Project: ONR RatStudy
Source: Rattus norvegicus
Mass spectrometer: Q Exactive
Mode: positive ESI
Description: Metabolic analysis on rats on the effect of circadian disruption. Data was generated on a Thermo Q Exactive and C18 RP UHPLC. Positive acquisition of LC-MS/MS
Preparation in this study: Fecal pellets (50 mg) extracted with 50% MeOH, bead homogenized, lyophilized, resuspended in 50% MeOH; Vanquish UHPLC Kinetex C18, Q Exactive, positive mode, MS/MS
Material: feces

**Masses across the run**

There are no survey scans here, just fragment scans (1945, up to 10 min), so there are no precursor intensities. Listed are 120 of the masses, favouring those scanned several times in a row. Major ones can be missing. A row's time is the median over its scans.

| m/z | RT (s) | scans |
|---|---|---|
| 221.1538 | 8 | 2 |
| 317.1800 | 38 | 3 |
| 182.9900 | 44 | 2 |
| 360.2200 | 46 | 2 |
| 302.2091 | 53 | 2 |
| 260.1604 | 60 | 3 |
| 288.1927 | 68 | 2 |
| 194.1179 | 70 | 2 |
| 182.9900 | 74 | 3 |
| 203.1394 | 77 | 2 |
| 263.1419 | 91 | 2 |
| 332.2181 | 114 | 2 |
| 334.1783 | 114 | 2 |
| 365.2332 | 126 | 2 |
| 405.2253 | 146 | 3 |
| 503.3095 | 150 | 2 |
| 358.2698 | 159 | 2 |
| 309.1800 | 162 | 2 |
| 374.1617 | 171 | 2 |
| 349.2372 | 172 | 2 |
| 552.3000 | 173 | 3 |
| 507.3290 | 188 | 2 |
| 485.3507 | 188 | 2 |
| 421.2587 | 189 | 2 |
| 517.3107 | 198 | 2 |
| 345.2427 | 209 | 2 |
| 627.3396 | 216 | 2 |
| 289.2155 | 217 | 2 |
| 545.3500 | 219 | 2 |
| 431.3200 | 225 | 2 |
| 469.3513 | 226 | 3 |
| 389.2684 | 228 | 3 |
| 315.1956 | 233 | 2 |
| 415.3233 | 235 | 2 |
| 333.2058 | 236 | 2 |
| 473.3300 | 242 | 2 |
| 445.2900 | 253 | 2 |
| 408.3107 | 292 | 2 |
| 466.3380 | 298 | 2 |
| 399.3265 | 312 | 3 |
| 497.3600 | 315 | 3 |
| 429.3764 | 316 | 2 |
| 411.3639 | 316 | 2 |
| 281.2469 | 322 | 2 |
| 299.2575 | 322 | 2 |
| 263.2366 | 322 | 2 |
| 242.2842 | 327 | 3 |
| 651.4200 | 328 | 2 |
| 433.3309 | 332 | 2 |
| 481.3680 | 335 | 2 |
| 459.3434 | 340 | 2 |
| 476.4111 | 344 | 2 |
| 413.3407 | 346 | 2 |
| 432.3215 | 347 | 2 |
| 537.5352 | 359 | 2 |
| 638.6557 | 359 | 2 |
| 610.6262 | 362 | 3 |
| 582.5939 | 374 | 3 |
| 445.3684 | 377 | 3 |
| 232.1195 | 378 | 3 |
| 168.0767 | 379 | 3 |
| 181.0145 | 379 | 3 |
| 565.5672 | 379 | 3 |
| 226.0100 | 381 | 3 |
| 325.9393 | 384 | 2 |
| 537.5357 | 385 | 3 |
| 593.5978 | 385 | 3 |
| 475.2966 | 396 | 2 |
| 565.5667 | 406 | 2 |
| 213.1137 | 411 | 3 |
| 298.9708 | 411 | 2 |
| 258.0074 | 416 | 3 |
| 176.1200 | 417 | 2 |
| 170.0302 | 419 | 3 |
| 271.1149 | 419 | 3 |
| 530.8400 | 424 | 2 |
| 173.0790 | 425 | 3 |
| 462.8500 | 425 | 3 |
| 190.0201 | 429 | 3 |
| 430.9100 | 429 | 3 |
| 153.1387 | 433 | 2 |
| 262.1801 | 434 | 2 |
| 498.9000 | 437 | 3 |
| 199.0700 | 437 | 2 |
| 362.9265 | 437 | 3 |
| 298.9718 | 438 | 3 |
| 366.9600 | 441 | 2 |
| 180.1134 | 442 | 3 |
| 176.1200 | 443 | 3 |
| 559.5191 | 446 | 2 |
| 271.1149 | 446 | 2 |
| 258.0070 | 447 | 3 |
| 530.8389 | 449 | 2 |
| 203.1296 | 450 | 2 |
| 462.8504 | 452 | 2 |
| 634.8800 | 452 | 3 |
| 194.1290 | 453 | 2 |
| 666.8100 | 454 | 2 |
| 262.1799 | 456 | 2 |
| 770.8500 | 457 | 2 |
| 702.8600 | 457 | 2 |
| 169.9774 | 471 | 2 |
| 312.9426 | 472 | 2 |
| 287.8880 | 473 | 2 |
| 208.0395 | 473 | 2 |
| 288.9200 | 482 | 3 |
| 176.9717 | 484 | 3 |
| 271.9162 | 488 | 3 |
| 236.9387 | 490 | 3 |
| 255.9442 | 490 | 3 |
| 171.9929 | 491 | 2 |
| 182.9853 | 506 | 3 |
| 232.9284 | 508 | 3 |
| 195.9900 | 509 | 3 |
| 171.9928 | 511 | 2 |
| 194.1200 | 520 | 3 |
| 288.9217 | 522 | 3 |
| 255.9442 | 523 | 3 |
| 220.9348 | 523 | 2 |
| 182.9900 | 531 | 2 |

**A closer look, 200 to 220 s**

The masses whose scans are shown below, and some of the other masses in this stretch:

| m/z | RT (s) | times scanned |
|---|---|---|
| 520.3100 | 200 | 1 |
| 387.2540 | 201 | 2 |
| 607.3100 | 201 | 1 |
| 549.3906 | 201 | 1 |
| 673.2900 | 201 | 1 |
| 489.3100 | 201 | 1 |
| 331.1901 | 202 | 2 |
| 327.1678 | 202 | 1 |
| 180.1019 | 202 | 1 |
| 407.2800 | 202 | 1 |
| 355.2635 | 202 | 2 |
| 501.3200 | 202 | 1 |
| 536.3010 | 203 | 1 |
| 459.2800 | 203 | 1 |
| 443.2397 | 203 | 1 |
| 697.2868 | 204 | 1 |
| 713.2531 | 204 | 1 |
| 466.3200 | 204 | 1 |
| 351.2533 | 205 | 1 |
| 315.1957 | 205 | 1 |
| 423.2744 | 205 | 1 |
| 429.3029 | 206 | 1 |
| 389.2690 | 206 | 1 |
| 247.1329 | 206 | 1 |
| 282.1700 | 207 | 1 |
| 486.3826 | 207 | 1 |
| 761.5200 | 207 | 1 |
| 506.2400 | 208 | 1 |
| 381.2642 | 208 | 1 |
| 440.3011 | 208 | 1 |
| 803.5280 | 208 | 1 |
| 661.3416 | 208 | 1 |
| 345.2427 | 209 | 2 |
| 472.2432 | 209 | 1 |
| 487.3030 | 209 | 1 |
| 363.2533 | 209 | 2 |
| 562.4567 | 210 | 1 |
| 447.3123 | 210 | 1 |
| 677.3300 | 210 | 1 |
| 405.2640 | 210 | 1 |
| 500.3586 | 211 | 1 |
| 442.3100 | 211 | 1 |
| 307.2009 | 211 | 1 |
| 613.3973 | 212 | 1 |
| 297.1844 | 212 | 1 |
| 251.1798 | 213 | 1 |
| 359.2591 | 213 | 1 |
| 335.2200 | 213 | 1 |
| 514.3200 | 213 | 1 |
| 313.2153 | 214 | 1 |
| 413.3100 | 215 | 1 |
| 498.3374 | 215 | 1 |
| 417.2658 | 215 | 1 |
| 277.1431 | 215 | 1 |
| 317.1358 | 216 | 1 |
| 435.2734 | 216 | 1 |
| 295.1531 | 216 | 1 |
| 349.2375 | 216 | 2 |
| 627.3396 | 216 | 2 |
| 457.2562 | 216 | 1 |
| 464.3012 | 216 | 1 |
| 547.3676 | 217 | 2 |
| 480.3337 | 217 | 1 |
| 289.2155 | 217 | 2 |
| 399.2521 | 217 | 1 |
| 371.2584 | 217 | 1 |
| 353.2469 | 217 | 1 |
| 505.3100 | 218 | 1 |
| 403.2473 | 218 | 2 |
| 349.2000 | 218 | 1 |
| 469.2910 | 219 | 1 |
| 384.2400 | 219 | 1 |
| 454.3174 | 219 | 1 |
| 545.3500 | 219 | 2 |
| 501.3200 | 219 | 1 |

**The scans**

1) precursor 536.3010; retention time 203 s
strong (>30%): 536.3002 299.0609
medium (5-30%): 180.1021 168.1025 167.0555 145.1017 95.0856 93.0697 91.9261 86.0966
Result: Fragments with one fitting formula: 145.1017 C11H13+, 95.0856 C7H11+, 93.0697 C7H9+, 86.0966 C5H12N+. Commonly read as 86.0966 (leucine or isoleucine immonium), though other structures fit.

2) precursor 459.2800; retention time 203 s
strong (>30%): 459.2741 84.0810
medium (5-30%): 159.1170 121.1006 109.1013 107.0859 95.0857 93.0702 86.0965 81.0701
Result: Fragments with one fitting formula: 159.1170 C12H15+, 109.1013 C8H13+, 107.0859 C8H11+, 95.0857 C7H11+, 93.0702 C7H9+, 86.0965 C5H12N+, 84.0810 C5H10N+, 81.0701 C6H9+. Commonly read as 86.0965 (leucine or isoleucine immonium), 84.0810 (lysine or pipecolate immonium), though other structures fit.

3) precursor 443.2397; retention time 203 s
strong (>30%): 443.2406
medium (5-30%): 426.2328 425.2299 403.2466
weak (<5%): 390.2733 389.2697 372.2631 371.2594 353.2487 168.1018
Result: C24H36NaO6+; most likely C24H36O6 as [M+Na]+. No structure assigned.
Assigned peaks: 425.2299: C24H34NaO5+ (loss of H2O); 443.2406: C24H36NaO6+ precursor

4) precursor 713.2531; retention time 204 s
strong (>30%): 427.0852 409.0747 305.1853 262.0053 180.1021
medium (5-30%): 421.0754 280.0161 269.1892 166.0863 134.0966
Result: Fragments with one fitting formula: 134.0966 C9H12N+.

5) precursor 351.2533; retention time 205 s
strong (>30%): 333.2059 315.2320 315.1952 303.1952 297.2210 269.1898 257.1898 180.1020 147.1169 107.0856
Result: Ion formula probably C21H35O4+.
Structure candidates for C21H34O4 [M+H]+, most likely first: 3alpha,20alpha,21-Trihydroxy-5beta-pregnane-11-one, CC12CC(=O)C3C(CCC4CC(O)CCC43C)C1CCC2C(O)CO, p=0.13; Pregnanetriolone, CC(O)C1(O)CCC2C3CCC4CC(O)CCC4(C)C3C(=O)CC21C, p=0.06; something else, p=0.81
Assigned peaks: 107.0856: C8H11+; 147.1169: C11H15+; 257.1898: C18H25O+; 269.1898: C19H25O+; 297.2210: C21H29O+ (loss of 3 H2O); 303.1952: C19H27O3+; 315.2320: C21H31O2+ (loss of 2 H2O)

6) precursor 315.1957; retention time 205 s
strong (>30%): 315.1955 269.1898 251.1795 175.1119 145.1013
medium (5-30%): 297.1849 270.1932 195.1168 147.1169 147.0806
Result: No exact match. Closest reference: 7-hydroxy-1,4a-dimethyl-9-oxo-7-propan-2-yl-2,3,4,4b,5,6,10,10a-octahydrophenanthrene-1-carboxylic acid, CC(C)C1(O)C=C2C(=O)CC3C(C)(C(=O)O)CCCC3(C)C2CC1 ([M+H-H2O]+ 317.2111), shifted by -2.0157 (-H2). 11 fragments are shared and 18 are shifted. Ion formula C20H27O3+. The link is tentative.
Assigned peaks: 145.1013: C11H13+; 147.0806: C10H11O+; 147.1169: C11H15+; 175.1119: C12H15O+; 195.1168: C15H15+; 251.1795: C19H23+ (loss of CH2O2 + H2O); 269.1898: C19H25O+ (loss of CH2O2); 297.1849: C20H25O2+ (loss of H2O); 315.1955: C20H27O3+ precursor

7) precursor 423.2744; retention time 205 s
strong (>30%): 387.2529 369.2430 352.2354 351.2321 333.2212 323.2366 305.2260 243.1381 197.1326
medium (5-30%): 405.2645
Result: C24H39O6+; most likely C24H38O6 as [M+H]+. No structure assigned. Likely class: Steroids and steroid derivatives.
Structure candidates for C24H38O6 [M+H]+, most likely first: CC(CCC(=O)O)C1CCC2C3C(=O)C(O)C4CC(O)CCC4(C)C3CC(O)C12C, p=0.09; CC(CCC(=O)O)C1CCC2C3C(O)CC4CC(O)CCC4(C)C3C(=O)C(O)C12C, p=0.08; something else, p=0.83
Assigned peaks: 197.1326: C15H17+; 305.2260: C23H29+; 323.2366: C23H31O+; 333.2212: C24H29O+; 351.2321: C24H31O2+; 369.2430: C24H33O3+ (loss of 3 H2O); 387.2529: C24H35O4+ (loss of 2 H2O); 405.2645: C24H37O5+ (loss of H2O)

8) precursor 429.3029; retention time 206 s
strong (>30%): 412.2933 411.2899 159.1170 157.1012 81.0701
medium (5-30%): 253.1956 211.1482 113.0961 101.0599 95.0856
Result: Ion formula C27H41O4+; adduct and structure open. Likely class: Steroids and steroid derivatives.
Assigned peaks: 81.0701: C6H9+; 95.0856: C7H11+; 101.0599: C5H9O2+; 113.0961: C7H13O+; 157.1012: C12H13+; 159.1170: C12H15+; 211.1482: C16H19+; 253.1956: C19H25+; 411.2899: C27H39O3+ (loss of H2O)

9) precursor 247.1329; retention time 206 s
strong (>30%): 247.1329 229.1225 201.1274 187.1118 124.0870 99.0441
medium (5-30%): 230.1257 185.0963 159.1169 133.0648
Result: Ion formula C15H19O3+; adduct and structure open.
Assigned peaks: 99.0441: C5H7O2+; 133.0648: C9H9O+; 159.1169: C12H15+ (loss of C3H4O3); 185.0963: C13H13O+ (loss of C2H6O2); 187.1118: C13H15O+ (loss of C2H4O2); 201.1274: C14H17O+ (loss of CH2O2); 229.1225: C15H17O2+ (loss of H2O); 247.1329: C15H19O3+ precursor

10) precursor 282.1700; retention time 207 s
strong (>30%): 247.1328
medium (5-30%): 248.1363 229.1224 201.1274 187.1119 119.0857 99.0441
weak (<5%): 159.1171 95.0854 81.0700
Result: C15H24NO4+; most likely C15H20O4 as [M+NH4]+. No structure assigned.
Assigned peaks: 81.0700: C6H9+; 95.0854: C7H11+; 99.0441: C5H7O2+; 119.0857: C9H11+; 159.1171: C12H15+; 187.1119: C13H15O+; 201.1274: C14H17O+; 229.1224: C15H17O2+ (loss of 2 H2O + NH3); 247.1328: C15H19O3+ (loss of H2O + NH3)

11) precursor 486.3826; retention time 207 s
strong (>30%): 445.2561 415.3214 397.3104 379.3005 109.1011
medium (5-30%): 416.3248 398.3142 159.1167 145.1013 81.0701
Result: C27H52NO6+; most likely C27H48O6 as [M+NH4]+. No structure assigned. Likely class: Steroids and steroid derivatives.
Assigned peaks: 81.0701: C6H9+; 109.1011: C8H13+; 145.1013: C11H13+; 159.1167: C12H15+; 397.3104: C27H41O2+; 415.3214: C27H43O3+

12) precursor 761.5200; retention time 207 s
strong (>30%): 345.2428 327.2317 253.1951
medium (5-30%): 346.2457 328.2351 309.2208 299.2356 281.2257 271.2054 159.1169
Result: Ion formula probably C44H73O10+.
Assigned peaks: 159.1169: C12H15+; 253.1951: C19H25+; 271.2054: C19H27O+; 281.2257: C21H29+; 299.2356: C21H31O+; 309.2208: C22H29O+; 327.2317: C22H31O2+; 345.2428: C22H33O3+

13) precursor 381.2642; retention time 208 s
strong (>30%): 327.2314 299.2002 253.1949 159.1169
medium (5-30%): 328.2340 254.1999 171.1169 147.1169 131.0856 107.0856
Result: C22H37O5+; most likely C22H36O5 as [M+H]+. No structure assigned. Likely class: Steroids and steroid derivatives.
Structure candidates for C22H36O5 [M+H]+, most likely first: Dinorhyocholic acid, CC(C(=O)O)C1CCC2C3C(O)C(O)C4CC(O)CCC4(C)C3CCC12C, p=0.29; Dinoravicholic acid, CC(C(=O)O)C1C(O)CC2C3C(O)CC4CC(O)CCC4(C)C3CCC21C, p=0.07; something else, p=0.64
Assigned peaks: 107.0856: C8H11+; 131.0856: C10H11+; 147.1169: C11H15+; 159.1169: C12H15+; 171.1169: C13H15+; 253.1949: C19H25+; 299.2002: C20H27O2+; 327.2314: C22H31O2+ (loss of 3 H2O)

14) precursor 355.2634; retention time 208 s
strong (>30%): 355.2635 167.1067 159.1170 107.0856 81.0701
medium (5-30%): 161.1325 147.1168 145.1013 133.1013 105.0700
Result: Ion formula C24H35O2+; adduct and structure open. Likely class: Steroids and steroid derivatives.
Assigned peaks: 81.0701: C6H9+; 105.0700: C8H9+; 107.0856: C8H11+; 133.1013: C10H13+; 145.1013: C11H13+; 147.1168: C11H15+; 159.1170: C12H15+; 161.1325: C12H17+; 167.1067: C10H15O2+; 355.2635: C24H35O2+ precursor

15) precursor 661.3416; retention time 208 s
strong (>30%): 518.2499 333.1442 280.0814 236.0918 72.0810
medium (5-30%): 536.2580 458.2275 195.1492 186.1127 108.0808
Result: Ion formula probably C33H49N4O10+. This scan alone may not settle the call.
Assigned peaks: 72.0810: C4H10N+; 108.0808: C7H10N+; 186.1127: C9H16NO3+; 195.1492: C11H19N2O+; 236.0918: C12H14NO4+; 280.0814: C13H14NO6+; 333.1442: C17H21N2O5+; 458.2275: C24H32N3O6+; 518.2499: C26H36N3O8+; 536.2580: C26H38N3O9+

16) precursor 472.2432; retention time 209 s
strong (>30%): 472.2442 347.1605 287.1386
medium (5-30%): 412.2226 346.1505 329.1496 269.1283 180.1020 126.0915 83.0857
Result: Ion formula probably C25H34N3O6+.
Assigned peaks: 83.0857: C6H11+; 126.0915: C7H12NO+; 180.1020: C10H14NO2+; 269.1283: C16H17N2O2+; 287.1386: C16H19N2O3+; 329.1496: C18H21N2O4+; 346.1505: C18H22N2O5+•; 347.1605: C18H23N2O5+; 412.2226: C23H30N3O4+ (loss of C2H4O2); 472.2442: C25H34N3O6+ precursor

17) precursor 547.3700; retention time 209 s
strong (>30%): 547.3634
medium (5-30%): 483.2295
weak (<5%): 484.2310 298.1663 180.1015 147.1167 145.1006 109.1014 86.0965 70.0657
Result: Fragments with one fitting formula: 147.1167 C11H15+, 109.1014 C8H13+, 86.0965 C5H12N+, 70.0657 C4H8N+. Commonly read as 86.0965 (leucine or isoleucine immonium), 70.0657 (proline immonium), though other structures fit.

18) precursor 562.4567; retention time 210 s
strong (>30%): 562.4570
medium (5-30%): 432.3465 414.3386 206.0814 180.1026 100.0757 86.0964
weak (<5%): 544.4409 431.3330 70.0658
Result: [M+H]+ of C33H59N3O4; probably N-acetyl-spermidine-CDCA, CC(=O)NCCCCNCCCNC(=O)CCC(C)C1CCC2C3C(O)CC4CC(O)CCC4(C)C3CCC12C or a near isomer.
Assigned peaks: 70.0658: C4H8N+; 86.0964: C5H12N+; 100.0757: C5H10NO+; 180.1026: C10H14NO2+; 206.0814: C11H12NO3+; 414.3386: C27H44NO2+; 432.3465: C27H46NO3+; 562.4570: C33H60N3O4+ precursor

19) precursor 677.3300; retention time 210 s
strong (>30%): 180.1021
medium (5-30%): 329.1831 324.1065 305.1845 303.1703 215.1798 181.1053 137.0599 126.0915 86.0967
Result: Fragments with one fitting formula: 86.0967 C5H12N+.

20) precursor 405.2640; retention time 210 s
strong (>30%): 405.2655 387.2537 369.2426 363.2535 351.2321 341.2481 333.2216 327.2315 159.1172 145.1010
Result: Elutes with scan 7, and the two masses fit one molecule, C24H38O6, as [M+H]+ there and [M+H-H2O]+ here. That would make the ion C24H37O5+.
Assigned peaks: 145.1010: C11H13+; 159.1172: C12H15+; 327.2315: C22H31O2+ (loss of C2H6O3); 333.2216: C24H29O+; 341.2481: C23H33O2+ (loss of CH2O2 + H2O); 351.2321: C24H31O2+ (loss of 3 H2O); 363.2535: C22H35O4+ (loss of C2H2O); 369.2426: C24H33O3+ (loss of 2 H2O); 387.2537: C24H35O4+ (loss of H2O); 405.2655: C24H37O5+ precursor

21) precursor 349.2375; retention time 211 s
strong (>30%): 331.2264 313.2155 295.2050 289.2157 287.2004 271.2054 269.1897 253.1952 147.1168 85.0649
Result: C21H33O4+; most likely C21H32O4 as [M+H]+. No structure assigned. Likely class: Steroids and steroid derivatives.
Structure candidates for C21H32O4 [M+H]+, most likely first: CC(=O)C1(O)CCC2C3CCC4CC(O)CCC4(C)C3C(=O)CC21C, p=0.35; CC(=O)C1CCC2C3CCC4CC(O)C(O)CC4(C)C3C(=O)CC12C, p=0.09; Alfadolone, CC12CC(=O)C3C(CCC4CC(O)CCC43C)C1CCC2C(=O)CO, p=0.08; CC(=O)C1CCC2C3CCC4CC(=O)C(O)(O)CC4(C)C3CCC12C, p=0.04; CC(=O)C1CCC2C3CCC4CC5(O)CCC4(C)C3(O5)C(O)CC12C, p=0.03; something else, p=0.41
Assigned peaks: 85.0649: C5H9O+; 147.1168: C11H15+; 253.1952: C19H25+; 269.1897: C19H25O+; 271.2054: C19H27O+ (loss of C2H6O3); 287.2004: C19H27O2+ (loss of C2H6O2); 289.2157: C19H29O2+ (loss of C2H4O2); 295.2050: C21H27O+ (loss of 3 H2O); 313.2155: C21H29O2+ (loss of 2 H2O); 331.2264: C21H31O3+ (loss of H2O)

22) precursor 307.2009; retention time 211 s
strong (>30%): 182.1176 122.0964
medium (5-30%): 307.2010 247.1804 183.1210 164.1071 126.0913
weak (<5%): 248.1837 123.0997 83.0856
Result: Ion formula probably C17H27N2O3+.
Assigned peaks: 83.0856: C6H11+; 122.0964: C8H12N+; 126.0913: C7H12NO+; 164.1071: C10H14NO+; 182.1176: C10H16NO2+; 247.1804: C15H23N2O+ (loss of C2H4O2); 307.2010: C17H27N2O3+ precursor

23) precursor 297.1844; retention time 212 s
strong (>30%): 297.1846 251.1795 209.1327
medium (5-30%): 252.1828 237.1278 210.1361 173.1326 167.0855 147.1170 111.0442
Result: C20H25O2+; most likely C20H24O2 as [M+H]+. No structure assigned.
Structure candidates for C20H24O2 [M+H]+, most likely first: CC(C)c1ccc2c(c1)CCC1C3=C(CCC21C)C(=O)OC3, p=0.44; something else, p=0.56
Assigned peaks: 111.0442: C6H7O2+; 147.1170: C11H15+; 167.0855: C13H11+; 173.1326: C13H17+; 209.1327: C16H17+ (loss of C4H8O2); 237.1278: C17H17O+ (loss of C3H8O); 251.1795: C19H23+ (loss of CH2O2); 297.1846: C20H25O2+ precursor

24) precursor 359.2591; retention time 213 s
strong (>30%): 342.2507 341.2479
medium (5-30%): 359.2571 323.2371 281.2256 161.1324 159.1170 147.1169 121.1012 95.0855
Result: Ion formula C23H35O3+; adduct and structure open. Likely class: Steroids and steroid derivatives.
Structure candidates, most likely first: CC12CCC(O)CC1=CCC1C2CCC2(C)C(C3COC(=O)C3)CCC12 as [M+H]+, p=0.18; CC12CCC(O)CC1=CCC1C2CCC2(C)C(C3CCC(=O)O3)CCC12 as [M+H]+, p=0.07; CC(CC(=O)O)C1CCC2C3CC(O)C4CC(=O)CCC4(C)C3CCC12C as [M+H-H2O]+, p=0.04; something else, p=0.71
Assigned peaks: 95.0855: C7H11+; 121.1012: C9H13+; 147.1169: C11H15+; 159.1170: C12H15+; 161.1324: C12H17+; 281.2256: C21H29+ (loss of C2H6O3); 323.2371: C23H31O+ (loss of 2 H2O); 341.2479: C23H33O2+ (loss of H2O); 359.2571: C23H35O3+ precursor

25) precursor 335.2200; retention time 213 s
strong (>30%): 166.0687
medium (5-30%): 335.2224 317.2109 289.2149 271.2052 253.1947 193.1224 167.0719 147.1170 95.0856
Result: Ion formula C20H31O4+; adduct and structure open.

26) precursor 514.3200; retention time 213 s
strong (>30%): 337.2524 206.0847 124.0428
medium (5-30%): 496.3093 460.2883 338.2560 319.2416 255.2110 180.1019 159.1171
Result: Tentatively CC(CCC(=O)NCCS(C)(=O)=O)C1CCC2C3C(O)CC4CC(O)CCC4(C)C3CC(O)C12C or a related isomer (C27H47NO6S, [M+H]+). Likely class: Steroids and steroid derivatives.
Structure candidates for C27H47NO6S [M+H]+, most likely first: CC(CCC(=O)NCCS(C)(=O)=O)C1CCC2C3C(O)CC4CC(O)CCC4(C)C3CC(O)C12C, p=0.25; CC(CCC(=O)NCCS(C)(=O)=O)C1CCC2C3C(O)C(O)C4CC(O)CCC4(C)C3CCC12C (in silico), p=0.06; something else, p=0.69
Assigned peaks: 124.0428: C3H10NO2S+; 159.1171: C12H15+; 180.1019: C10H14NO2+; 206.0847: C8H16NO3S+; 255.2110: C19H27+; 319.2416: C24H31+; 337.2524: C24H33O+; 460.2883: C27H42NO3S+ (loss of 3 H2O); 496.3093: C27H46NO5S+ (loss of H2O)

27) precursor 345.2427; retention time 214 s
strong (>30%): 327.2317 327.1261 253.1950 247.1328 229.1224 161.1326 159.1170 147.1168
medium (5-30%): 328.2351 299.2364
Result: Comes out with scan 13, and the two masses fit one molecule, C22H36O5, as [M+H]+ there and [M+H-2H2O]+ here. The ion is then C22H33O3+.
Assigned peaks: 147.1168: C11H15+; 159.1170: C12H15+; 161.1326: C12H17+; 229.1224: C15H17O2+; 247.1328: C15H19O3+ (loss of C7H14); 253.1950: C19H25+ (loss of C3H8O3); 299.2364: C21H31O+ (loss of CH2O2); 327.2317: C22H31O2+ (loss of H2O)

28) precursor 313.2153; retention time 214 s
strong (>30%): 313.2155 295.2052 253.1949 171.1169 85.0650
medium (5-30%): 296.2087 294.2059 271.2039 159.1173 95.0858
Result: Elutes with scan 21, and together they fit one molecule, C21H32O4, as [M+H]+ there and [M+H-2H2O]+ here. That would make the ion C21H29O2+.
Assigned peaks: 85.0650: C5H9O+; 95.0858: C7H11+; 159.1173: C12H15+; 171.1169: C13H15+; 253.1949: C19H25+ (loss of C2H4O2); 271.2039: C19H27O+ (loss of C2H2O); 295.2052: C21H27O+ (loss of H2O); 313.2155: C21H29O2+ precursor

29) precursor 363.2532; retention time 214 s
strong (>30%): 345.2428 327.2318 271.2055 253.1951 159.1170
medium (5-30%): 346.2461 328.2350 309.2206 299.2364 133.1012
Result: C22H35O4+; most likely C22H34O4 as [M+H]+. No structure assigned. Likely class: Steroids and steroid derivatives.
Structure candidates, most likely first: Dinorhyocholic acid, CC(C(=O)O)C1CCC2C3C(O)C(O)C4CC(O)CCC4(C)C3CCC12C as [M+H-H2O]+, p=0.12; CC1C(=O)OC2CC3C4CCC5CC(O)C(O)CC5(C)C4CCC3(C)C21 as [M+H]+, p=0.09; CC(C(=O)O)C1CCC2C3CCC4CC(O)CCC4(C)C3C(=O)CC12C as [M+H]+, p=0.08; Dinoravicholic acid, CC(C(=O)O)C1C(O)CC2C3C(O)CC4CC(O)CCC4(C)C3CCC21C as [M+H-H2O]+, p=0.07; something else, p=0.64
Assigned peaks: 133.1012: C10H13+; 159.1170: C12H15+; 253.1951: C19H25+; 271.2055: C19H27O+ (loss of C3H8O3); 299.2364: C21H31O+ (loss of CH2O2 + H2O); 309.2206: C22H29O+ (loss of 3 H2O); 327.2318: C22H31O2+ (loss of 2 H2O); 345.2428: C22H33O3+ (loss of H2O)

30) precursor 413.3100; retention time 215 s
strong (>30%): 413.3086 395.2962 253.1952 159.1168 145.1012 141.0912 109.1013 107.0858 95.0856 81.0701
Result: Fragments with one fitting formula: 159.1168 C12H15+, 145.1012 C11H13+, 109.1013 C8H13+, 107.0858 C8H11+, 95.0856 C7H11+, 81.0701 C6H9+. Tentative formulas, best first: C24H45O3S+, score 0.21.

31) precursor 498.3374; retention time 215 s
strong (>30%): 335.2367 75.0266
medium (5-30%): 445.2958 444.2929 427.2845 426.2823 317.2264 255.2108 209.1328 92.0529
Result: Unknown.

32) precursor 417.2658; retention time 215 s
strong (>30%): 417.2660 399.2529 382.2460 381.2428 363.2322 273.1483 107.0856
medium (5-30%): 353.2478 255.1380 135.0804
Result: Ion formula C25H37O5+; adduct and structure open. Likely class: Prenol lipids.
Assigned peaks: 107.0856: C8H11+; 135.0804: C9H11O+; 255.1380: C17H19O2+; 273.1483: C17H21O3+; 353.2478: C24H33O2+ (loss of CH2O2 + H2O); 363.2322: C25H31O2+ (loss of 3 H2O); 381.2428: C25H33O3+ (loss of 2 H2O); 399.2529: C25H35O4+ (loss of H2O); 417.2660: C25H37O5+ precursor

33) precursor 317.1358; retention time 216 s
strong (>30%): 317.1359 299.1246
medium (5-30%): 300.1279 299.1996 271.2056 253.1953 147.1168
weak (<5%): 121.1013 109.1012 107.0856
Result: C16H22NaO5+; most likely C16H22O5 as [M+Na]+. No structure assigned.
Assigned peaks: 107.0856: C8H11+; 109.1012: C8H13+; 121.1013: C9H13+; 147.1168: C11H15+; 299.1246: C16H20NaO4+ (loss of H2O); 317.1359: C16H22NaO5+ precursor

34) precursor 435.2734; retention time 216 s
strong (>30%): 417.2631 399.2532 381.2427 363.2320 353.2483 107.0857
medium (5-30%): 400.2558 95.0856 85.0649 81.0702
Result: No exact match. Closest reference: a known compound, CC(CCC(=O)O)C1CCC2C3C(=O)C(O)C4CC(O)CCC4(C)C3CCC12C ([M+H]+ 407.2792), shifted by +27.9949 (+CO). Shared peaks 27, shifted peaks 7. Ion C25H39O6+, neutral C25H38O6. Treat the relationship as a lead only.
Assigned peaks: 81.0702: C6H9+; 95.0856: C7H11+; 107.0857: C8H11+; 353.2483: C24H33O2+; 363.2320: C25H31O2+; 381.2427: C25H33O3+ (loss of 3 H2O); 399.2532: C25H35O4+ (loss of 2 H2O); 417.2631: C25H37O5+ (loss of H2O)

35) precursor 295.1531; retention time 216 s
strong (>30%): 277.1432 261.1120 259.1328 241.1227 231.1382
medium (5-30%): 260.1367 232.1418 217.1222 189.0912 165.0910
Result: Comes out with scan 33, and the two masses fit one molecule, C16H22O5, as [M+Na]+ there and [M+H]+ here. So this ion is probably C16H23O5+.
Structure candidates for C16H22O5 [M+H]+, most likely first: Tocopheronic acid, CC1=C(C)C(=O)C(CCC(C)(O)CCC(=O)O)=C(C)C1=O, p=0.48; something else, p=0.52
Assigned peaks: 165.0910: C10H13O2+; 189.0912: C12H13O2+; 217.1222: C14H17O2+ (loss of C2H6O3); 231.1382: C15H19O2+ (loss of CH2O2 + H2O); 241.1227: C16H17O2+ (loss of 3 H2O); 259.1328: C16H19O3+ (loss of 2 H2O); 261.1120: C15H17O4+; 277.1432: C16H21O4+ (loss of H2O)

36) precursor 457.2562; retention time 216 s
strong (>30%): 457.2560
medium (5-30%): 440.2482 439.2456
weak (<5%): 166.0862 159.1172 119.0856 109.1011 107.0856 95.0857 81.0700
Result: Appears at about the same time as scan 34, and the two masses fit one molecule, C25H38O6, as [M+H]+ there and [M+Na]+ here. The ion is then C25H38NaO6+.
Assigned peaks: 81.0700: C6H9+; 95.0857: C7H11+; 107.0856: C8H11+; 109.1011: C8H13+; 119.0856: C9H11+; 159.1172: C12H15+; 439.2456: C25H36NaO5+ (loss of H2O); 457.2560: C25H38NaO6+ precursor

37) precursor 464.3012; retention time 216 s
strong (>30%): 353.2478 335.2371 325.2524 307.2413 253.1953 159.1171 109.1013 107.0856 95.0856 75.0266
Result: Ion formula C26H42NO6+; adduct and structure open. Likely class: Steroids and steroid derivatives.
Assigned peaks: 95.0856: C7H11+; 107.0856: C8H11+; 109.1013: C8H13+; 159.1171: C12H15+; 253.1953: C19H25+; 307.2413: C23H31+; 325.2524: C23H33O+; 335.2371: C24H31O+; 353.2478: C24H33O2+

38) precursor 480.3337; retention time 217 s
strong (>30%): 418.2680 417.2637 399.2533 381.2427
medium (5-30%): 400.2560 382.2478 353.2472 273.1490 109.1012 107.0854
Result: C27H46NO6+; most likely C27H42O6 as [M+NH4]+. No structure assigned. This scan alone may not settle the call.
Assigned peaks: 107.0854: C8H11+; 109.1012: C8H13+; 353.2472: C24H33O2+; 381.2427: C25H33O3+; 399.2533: C25H35O4+; 417.2637: C25H37O5+

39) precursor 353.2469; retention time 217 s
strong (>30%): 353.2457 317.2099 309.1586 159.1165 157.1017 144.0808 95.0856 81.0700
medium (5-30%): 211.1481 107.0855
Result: Ion formula probably C24H33O2+. This scan alone may not settle the call.
Assigned peaks: 81.0700: C6H9+; 95.0856: C7H11+; 107.0855: C8H11+; 157.1017: C12H13+; 159.1165: C12H15+; 211.1481: C16H19+; 353.2457: C24H33O2+ precursor

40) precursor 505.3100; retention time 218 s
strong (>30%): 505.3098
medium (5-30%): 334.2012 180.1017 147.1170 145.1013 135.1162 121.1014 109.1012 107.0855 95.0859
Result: Fragments with one fitting formula: 147.1170 C11H15+, 145.1013 C11H13+, 121.1014 C9H13+, 109.1012 C8H13+, 107.0855 C8H11+, 95.0859 C7H11+. Tentative formulas, best first: C28H45N2O4S+, score 0.39; C24H45N2O9+, score 0.15.

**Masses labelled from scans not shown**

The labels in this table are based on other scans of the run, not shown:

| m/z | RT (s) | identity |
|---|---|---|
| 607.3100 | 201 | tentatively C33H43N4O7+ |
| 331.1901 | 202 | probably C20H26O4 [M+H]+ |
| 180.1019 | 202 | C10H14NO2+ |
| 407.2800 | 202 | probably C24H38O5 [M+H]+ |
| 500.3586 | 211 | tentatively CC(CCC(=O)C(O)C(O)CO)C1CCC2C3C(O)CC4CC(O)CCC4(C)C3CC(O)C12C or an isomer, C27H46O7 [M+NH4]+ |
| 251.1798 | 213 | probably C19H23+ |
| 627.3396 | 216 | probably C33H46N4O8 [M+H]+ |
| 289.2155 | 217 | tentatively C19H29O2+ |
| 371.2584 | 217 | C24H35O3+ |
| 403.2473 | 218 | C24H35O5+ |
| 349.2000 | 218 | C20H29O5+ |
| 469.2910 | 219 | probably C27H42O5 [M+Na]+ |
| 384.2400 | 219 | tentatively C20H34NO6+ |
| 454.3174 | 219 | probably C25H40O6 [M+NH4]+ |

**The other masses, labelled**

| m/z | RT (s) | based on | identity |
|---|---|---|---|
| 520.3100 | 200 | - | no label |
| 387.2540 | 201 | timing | probably [M+H-2H2O]+ of the molecule that gives 423.2744 (C24H38O6) |
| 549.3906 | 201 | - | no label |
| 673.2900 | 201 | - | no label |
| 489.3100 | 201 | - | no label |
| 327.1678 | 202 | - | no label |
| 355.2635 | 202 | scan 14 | C24H35O2+ |
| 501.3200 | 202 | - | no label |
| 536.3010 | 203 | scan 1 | no label |
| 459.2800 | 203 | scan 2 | no label |
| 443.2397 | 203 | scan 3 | probably C24H36O6 [M+Na]+ |
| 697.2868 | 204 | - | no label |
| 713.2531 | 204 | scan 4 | no label |
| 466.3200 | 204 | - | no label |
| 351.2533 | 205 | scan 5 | tentatively C21H35O4+ |
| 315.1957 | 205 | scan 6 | C20H27O3+ |
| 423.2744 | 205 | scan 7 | probably C24H38O6 [M+H]+ |
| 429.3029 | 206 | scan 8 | C27H41O4+ |
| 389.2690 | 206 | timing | probably [M+H-H2O]+ of the molecule that gives 407.2800 (C24H38O5) |
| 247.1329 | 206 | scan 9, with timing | probably [M+H-H2O]+ of the molecule that gives 282.1700 (C15H20O4) |
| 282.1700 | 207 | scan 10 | probably C15H20O4 [M+NH4]+ |
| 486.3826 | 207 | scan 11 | probably C27H48O6 [M+NH4]+ |
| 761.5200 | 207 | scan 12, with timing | probably [2M+H]+ of the molecule that gives 381.2642 (C22H36O5) |
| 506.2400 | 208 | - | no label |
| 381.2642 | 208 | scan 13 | probably C22H36O5 [M+H]+ |
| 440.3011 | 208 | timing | probably [M+NH4]+ of the molecule that gives 423.2744 (C24H38O6) |
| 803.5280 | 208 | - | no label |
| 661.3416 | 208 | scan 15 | tentatively C33H49N4O10+ |
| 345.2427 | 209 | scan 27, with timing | probably [M+H-2H2O]+ of the molecule that gives 381.2642 (C22H36O5) |
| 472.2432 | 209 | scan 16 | tentatively C25H34N3O6+ |
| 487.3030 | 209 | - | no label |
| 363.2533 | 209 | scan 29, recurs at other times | probably C22H34O4 [M+H]+ (perhaps background, or a peak's tail) |
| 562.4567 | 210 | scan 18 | likely N-acetyl-spermidine-CDCA or an isomer, C33H59N3O4 [M+H]+ |
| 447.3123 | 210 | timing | probably [M+H-2H2O]+ of the molecule that gives 500.3586 (C27H46O7) |
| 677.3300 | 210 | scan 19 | no label |
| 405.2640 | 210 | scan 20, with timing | probably [M+H-H2O]+ of the molecule that gives 423.2744 (C24H38O6) |
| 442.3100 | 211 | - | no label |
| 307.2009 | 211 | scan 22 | tentatively C17H27N2O3+ |
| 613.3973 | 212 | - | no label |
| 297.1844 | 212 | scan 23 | probably C20H24O2 [M+H]+ |
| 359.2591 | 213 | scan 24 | C23H35O3+ |
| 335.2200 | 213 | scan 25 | probably C20H31O4+ |
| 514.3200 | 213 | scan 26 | tentatively CC(CCC(=O)NCCS(C)(=O)=O)C1CCC2C3C(O)CC4CC(O)CCC4(C)C3CC(O)C12C or an isomer, C27H47NO6S [M+H]+ |
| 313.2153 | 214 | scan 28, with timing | probably [M+H-2H2O]+ of the molecule that gives 349.2375 (C21H32O4) |
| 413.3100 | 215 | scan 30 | no label |
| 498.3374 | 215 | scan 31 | no label |
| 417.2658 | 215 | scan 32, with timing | probably [M+H-H2O]+ of the molecule that gives 435.2734 (C25H38O6) |
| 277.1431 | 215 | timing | probably [M+H-H2O]+ of the molecule that gives 295.1531 (C16H22O5) |
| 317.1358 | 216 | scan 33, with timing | probably [M+Na]+ of the molecule that gives 295.1531 (C16H22O5) |
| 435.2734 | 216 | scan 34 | probably C25H38O6 [M+H]+ |
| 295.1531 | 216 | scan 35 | probably C16H22O5 [M+H]+ |
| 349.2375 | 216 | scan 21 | probably C21H32O4 [M+H]+ |
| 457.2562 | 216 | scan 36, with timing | probably [M+Na]+ of the molecule that gives 435.2734 (C25H38O6) |
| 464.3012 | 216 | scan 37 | C26H42NO6+ |
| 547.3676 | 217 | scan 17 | no label |
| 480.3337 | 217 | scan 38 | probably C27H42O6 [M+NH4]+ |
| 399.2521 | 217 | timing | probably [M+H-2H2O]+ of the molecule that gives 435.2734 (C25H38O6) |
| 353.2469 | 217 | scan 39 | tentatively C24H33O2+ |
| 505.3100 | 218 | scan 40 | no label |
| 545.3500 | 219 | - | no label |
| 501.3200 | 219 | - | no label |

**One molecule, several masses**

- At 202 s, 2 masses probably come from one molecule, C24H38O5: 407.2800 [M+H]+ and 389.2690 [M+H-H2O]+.
- At 205 s, 4 masses probably come from one molecule, C24H38O6: 423.2744 [M+H]+, 440.3011 [M+NH4]+, 405.2640 [M+H-H2O]+ and 387.2540 [M+H-2H2O]+.
- At 207 s, 2 masses probably come from one molecule, C15H20O4: 282.1700 [M+NH4]+ and 247.1329 [M+H-H2O]+.
- At 208 s, 3 masses probably come from one molecule, C22H36O5: 381.2642 [M+H]+, 345.2427 [M+H-2H2O]+ and 761.5200 [2M+H]+.
- At 211 s, 2 masses probably come from one molecule, tentatively CC(CCC(=O)C(O)C(O)CO)C1CCC2C3C(O)CC4CC(O)CCC4(C)C3CC(O)C12C or an isomer (C27H46O7): 500.3586 [M+NH4]+ and 447.3123 [M+H-2H2O]+.
- At 216 s, 4 masses probably come from one molecule, C25H38O6: 435.2734 [M+H]+, 457.2562 [M+Na]+, 417.2658 [M+H-H2O]+ and 399.2521 [M+H-2H2O]+.
- At 216 s, 3 masses probably come from one molecule, C16H22O5: 295.1531 [M+H]+, 317.1358 [M+Na]+ and 277.1431 [M+H-H2O]+.
- At 216 s, 2 masses probably come from one molecule, C21H32O4: 349.2375 [M+H]+ and 313.2153 [M+H-2H2O]+.